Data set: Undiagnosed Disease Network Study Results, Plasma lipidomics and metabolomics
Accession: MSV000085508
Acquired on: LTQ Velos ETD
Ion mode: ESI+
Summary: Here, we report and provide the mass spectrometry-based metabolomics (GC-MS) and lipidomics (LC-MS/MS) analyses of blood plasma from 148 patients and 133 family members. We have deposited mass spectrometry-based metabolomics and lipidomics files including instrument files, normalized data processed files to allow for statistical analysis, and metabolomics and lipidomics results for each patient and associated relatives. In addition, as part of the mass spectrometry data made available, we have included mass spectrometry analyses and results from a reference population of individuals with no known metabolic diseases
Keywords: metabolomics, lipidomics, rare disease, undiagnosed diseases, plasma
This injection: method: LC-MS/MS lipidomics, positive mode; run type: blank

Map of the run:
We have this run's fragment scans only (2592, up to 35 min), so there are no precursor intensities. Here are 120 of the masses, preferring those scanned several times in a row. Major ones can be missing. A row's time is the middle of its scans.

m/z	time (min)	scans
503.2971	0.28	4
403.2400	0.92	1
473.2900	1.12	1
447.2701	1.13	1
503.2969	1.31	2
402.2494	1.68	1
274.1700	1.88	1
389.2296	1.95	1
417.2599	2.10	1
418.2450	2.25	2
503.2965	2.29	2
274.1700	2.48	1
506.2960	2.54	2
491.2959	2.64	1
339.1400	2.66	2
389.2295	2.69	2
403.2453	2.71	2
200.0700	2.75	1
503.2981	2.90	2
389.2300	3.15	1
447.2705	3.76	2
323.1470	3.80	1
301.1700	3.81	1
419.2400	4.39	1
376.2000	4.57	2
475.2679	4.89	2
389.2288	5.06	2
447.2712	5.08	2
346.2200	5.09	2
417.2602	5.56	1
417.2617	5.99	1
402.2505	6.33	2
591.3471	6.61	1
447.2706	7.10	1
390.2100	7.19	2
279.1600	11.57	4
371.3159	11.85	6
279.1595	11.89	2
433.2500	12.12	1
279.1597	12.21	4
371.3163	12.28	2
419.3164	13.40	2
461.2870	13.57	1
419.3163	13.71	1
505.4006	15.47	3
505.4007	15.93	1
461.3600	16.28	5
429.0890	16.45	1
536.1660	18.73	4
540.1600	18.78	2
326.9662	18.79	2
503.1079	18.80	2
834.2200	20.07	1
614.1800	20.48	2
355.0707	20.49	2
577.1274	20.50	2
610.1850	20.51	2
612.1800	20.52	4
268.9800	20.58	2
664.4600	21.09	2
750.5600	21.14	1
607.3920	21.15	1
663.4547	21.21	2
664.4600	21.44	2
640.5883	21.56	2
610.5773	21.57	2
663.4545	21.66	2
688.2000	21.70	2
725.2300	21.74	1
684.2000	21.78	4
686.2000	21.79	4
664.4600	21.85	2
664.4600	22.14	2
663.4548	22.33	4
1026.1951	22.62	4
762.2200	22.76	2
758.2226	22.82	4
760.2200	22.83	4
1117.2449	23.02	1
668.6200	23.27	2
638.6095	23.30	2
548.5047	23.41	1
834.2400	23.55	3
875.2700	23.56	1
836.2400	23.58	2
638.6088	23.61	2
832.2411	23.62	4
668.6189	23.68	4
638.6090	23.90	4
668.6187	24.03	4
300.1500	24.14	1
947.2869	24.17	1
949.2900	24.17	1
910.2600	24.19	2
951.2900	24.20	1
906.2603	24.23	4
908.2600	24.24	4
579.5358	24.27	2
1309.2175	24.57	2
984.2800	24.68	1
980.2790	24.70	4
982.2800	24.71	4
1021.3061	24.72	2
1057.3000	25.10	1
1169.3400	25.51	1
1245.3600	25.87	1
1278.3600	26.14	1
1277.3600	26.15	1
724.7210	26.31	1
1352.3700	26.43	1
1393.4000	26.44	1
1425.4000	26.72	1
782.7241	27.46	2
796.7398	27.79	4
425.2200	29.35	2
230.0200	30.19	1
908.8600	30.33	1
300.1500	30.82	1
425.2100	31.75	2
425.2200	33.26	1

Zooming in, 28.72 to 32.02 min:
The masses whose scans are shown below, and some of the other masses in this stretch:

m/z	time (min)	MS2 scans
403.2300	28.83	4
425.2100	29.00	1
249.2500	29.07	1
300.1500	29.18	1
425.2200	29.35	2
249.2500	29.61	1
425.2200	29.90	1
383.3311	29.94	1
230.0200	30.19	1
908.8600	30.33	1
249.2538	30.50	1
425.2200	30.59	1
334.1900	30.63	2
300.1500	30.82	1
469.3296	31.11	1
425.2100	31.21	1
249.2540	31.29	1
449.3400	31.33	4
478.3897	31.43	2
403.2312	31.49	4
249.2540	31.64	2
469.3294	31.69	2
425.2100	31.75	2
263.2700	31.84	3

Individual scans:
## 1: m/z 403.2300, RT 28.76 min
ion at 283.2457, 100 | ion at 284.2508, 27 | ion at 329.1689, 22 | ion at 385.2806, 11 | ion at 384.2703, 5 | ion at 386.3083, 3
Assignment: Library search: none. Formula candidates: C24H35O3S+, score 0.13.

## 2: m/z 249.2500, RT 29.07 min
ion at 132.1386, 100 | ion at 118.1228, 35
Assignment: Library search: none. Formula: undetermined.

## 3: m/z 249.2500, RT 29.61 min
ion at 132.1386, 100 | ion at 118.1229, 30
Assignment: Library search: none. Formula: undetermined.

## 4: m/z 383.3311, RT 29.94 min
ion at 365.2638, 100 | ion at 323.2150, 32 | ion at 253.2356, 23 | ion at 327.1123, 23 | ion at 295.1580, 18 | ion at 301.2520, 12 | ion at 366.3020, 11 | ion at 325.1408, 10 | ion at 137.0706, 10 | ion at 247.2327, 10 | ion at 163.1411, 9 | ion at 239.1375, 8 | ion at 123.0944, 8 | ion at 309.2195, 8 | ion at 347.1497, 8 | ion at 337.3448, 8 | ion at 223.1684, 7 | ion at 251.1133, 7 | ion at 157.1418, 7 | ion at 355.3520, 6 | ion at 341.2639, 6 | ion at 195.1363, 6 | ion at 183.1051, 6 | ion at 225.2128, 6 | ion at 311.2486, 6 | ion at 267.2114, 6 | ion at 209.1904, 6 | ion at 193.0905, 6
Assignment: Best ion formula, uncertain: C27H43O+. A better scan would help confirm this. Some main peaks are unassigned, so the spectrum may be mixed.

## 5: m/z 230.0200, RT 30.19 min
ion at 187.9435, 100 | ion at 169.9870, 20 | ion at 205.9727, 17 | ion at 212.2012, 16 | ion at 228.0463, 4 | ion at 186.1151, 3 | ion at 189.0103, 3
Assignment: Reads as inorganic or metal-containing ion. A better scan would help confirm this. Estimated probability 0.78.

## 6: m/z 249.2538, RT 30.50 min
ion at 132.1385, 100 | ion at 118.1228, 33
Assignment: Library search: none. Formula: undetermined. Fragments with one fitting formula: 132.1385 C7H18NO+, 118.1228 C6H16NO+.

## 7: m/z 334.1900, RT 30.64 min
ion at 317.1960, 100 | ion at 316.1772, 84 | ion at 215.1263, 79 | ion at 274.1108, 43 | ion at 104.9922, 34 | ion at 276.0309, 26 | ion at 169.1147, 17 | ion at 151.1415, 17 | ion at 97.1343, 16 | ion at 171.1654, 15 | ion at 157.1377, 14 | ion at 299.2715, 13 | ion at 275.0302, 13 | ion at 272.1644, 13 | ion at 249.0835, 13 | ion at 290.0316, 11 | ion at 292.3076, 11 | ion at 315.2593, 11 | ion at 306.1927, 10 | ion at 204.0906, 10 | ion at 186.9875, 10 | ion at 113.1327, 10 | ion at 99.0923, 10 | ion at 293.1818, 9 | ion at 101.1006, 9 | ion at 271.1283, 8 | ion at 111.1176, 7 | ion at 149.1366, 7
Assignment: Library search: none. Formula: undetermined. Fragments with one fitting formula: 113.1327 C8H17+, 99.0923 C5H11N2+.

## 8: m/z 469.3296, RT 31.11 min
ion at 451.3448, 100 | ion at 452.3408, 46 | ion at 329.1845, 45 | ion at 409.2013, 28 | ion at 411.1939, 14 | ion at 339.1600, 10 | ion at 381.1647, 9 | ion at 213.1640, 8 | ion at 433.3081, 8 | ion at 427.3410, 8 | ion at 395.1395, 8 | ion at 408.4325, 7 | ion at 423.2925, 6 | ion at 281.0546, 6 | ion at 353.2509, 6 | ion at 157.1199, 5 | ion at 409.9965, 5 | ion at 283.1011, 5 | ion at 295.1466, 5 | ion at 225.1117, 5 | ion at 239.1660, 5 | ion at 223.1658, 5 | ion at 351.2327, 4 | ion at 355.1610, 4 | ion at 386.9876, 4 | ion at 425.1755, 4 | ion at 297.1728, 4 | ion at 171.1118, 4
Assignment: Best ion formula, uncertain: C28H46NaO4+. This ion alone may not settle the call.

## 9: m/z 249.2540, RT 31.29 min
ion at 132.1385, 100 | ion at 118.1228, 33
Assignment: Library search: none. Formula: undetermined. Fragments with one fitting formula: 132.1385 C7H18NO+, 118.1228 C6H16NO+.

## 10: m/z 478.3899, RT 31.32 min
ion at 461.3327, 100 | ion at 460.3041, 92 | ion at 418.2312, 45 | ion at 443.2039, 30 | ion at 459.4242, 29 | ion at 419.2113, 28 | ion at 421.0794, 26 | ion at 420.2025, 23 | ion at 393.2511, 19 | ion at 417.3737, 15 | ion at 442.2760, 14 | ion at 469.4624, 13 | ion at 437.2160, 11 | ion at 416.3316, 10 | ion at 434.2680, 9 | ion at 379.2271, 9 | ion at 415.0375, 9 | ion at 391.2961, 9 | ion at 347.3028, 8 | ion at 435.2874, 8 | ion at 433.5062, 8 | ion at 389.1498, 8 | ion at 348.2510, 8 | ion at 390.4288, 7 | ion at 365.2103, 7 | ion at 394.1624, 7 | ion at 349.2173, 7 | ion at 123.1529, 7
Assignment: Best ion formula, uncertain: C29H52NO4+. A better scan would help confirm this. Some main peaks are unassigned, so the spectrum may be mixed.

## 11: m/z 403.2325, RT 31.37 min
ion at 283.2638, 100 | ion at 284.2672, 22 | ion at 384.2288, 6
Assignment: Best ion formula, uncertain: C20H35O8+. A better scan would help confirm this. Estimated probability 0.70.

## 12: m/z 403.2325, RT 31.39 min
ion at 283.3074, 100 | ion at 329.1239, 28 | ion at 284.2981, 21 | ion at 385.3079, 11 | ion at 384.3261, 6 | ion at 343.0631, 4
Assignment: Best ion formula, uncertain: C20H35O8+. A better scan would help confirm this. Some main peaks are unassigned, so the spectrum may be mixed.

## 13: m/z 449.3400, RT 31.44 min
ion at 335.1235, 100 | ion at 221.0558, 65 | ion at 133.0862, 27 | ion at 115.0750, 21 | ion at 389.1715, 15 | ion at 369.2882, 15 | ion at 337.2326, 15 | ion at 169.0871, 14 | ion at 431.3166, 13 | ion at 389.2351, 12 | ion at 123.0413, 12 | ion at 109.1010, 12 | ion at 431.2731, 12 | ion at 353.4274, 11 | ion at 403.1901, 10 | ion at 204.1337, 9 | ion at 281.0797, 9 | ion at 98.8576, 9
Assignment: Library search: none. Formula: undetermined. Fragments with one fitting formula: 133.0862 C6H13O3+, 109.1010 C8H13+. Commonly read as 133.0862 (polyethylene glycol unit), though other structures fit.

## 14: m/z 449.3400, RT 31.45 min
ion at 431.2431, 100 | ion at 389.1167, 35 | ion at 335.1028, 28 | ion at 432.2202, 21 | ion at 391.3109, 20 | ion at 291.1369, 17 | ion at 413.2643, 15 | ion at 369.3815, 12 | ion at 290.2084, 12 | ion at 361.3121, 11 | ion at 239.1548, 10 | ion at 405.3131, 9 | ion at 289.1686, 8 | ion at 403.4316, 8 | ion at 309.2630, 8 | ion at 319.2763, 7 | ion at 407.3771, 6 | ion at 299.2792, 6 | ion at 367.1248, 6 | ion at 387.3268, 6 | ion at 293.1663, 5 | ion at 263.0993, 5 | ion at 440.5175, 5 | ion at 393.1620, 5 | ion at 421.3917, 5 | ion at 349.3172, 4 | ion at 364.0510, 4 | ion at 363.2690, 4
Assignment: Best ion formula, uncertain: C26H45N2O4+. A better scan would help confirm this. Some main peaks are unassigned, so the spectrum may be mixed.

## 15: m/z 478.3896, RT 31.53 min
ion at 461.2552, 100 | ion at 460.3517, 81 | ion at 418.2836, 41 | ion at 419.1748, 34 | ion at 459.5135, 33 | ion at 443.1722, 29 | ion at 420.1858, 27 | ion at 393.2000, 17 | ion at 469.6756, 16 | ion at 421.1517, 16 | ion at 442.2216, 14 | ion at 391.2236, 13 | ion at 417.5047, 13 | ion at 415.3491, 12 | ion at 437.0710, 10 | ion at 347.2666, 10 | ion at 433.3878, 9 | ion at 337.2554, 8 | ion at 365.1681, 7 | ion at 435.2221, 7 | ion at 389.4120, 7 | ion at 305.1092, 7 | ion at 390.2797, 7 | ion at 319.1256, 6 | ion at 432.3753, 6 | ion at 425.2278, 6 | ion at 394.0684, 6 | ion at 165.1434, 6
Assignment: Best ion formula, uncertain: C29H52NO4+. A better scan would help confirm this. Some main peaks are unassigned, so the spectrum may be mixed.

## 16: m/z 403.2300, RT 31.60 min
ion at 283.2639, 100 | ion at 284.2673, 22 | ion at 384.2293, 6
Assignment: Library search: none. Formula candidates: C24H35O3S+, score 0.33.

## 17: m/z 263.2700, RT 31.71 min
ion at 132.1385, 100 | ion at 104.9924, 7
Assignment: Best ion formula, uncertain: C14H35N2O2+. Estimated probability 0.74.
Peak formulas, by exact mass:
132.1385 = C7H18NO+ (loss of C7H17NO)

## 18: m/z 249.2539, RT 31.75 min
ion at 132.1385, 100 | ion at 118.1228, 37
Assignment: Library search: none. Formula: undetermined. Fragments with one fitting formula: 132.1385 C7H18NO+, 118.1228 C6H16NO+.

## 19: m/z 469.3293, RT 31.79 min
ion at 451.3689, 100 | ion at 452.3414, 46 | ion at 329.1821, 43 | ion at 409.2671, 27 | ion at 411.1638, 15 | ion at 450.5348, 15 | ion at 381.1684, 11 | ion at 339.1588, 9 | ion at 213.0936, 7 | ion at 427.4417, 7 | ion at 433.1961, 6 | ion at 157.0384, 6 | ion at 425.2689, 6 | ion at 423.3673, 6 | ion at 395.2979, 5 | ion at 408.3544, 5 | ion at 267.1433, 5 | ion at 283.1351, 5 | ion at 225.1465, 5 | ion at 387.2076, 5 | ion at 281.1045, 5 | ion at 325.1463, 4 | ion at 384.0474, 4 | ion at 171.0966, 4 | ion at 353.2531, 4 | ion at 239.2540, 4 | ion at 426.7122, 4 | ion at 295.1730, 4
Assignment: Best ion formula, uncertain: C28H46NaO4+. This ion alone may not settle the call.

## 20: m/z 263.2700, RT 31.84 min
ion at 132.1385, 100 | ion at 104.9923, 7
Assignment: Best ion formula, uncertain: C14H35N2O2+. Estimated probability 0.74.
Peak formulas, by exact mass:
132.1385 = C7H18NO+ (loss of C7H17NO)

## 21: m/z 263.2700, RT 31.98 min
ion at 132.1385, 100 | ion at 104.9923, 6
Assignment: Best ion formula, uncertain: C14H35N2O2+. Estimated probability 0.74.
Peak formulas, by exact mass:
132.1385 = C7H18NO+ (loss of C7H17NO)

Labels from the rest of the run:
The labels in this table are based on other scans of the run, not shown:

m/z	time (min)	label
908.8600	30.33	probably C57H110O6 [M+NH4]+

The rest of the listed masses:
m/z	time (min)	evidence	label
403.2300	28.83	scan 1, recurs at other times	unassigned (perhaps background, or a peak's tail)
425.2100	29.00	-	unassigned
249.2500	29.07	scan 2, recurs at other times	unassigned (perhaps background, or a peak's tail)
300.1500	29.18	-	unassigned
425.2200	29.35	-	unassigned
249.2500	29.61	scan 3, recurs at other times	unassigned (perhaps background, or a peak's tail)
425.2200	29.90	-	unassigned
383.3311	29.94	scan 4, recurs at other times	tentatively C27H43O+ (the spectrum may be mixed) (perhaps background, or a peak's tail)
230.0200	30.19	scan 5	probably an inorganic or metal-containing ion
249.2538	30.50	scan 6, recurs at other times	unassigned (perhaps background, or a peak's tail)
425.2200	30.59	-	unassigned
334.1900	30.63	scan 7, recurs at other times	unassigned (perhaps background, or a peak's tail)
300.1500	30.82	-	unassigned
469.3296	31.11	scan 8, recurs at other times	tentatively C28H46NaO4+ (perhaps background, or a peak's tail)
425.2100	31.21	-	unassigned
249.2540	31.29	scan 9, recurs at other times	unassigned (perhaps background, or a peak's tail)
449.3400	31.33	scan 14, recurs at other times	tentatively C26H45N2O4+ (the spectrum may be mixed) (perhaps background, or a peak's tail)
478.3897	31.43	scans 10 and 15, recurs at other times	tentatively C29H52NO4+ (the spectrum may be mixed) (perhaps background, or a peak's tail)
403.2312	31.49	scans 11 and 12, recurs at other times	tentatively C20H35O8+ (perhaps background, or a peak's tail)
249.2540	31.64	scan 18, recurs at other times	unassigned (perhaps background, or a peak's tail)
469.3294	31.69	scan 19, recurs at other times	tentatively C28H46NaO4+ (perhaps background, or a peak's tail)
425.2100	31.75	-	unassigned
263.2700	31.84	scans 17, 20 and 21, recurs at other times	tentatively C14H35N2O2+ (perhaps background, or a peak's tail)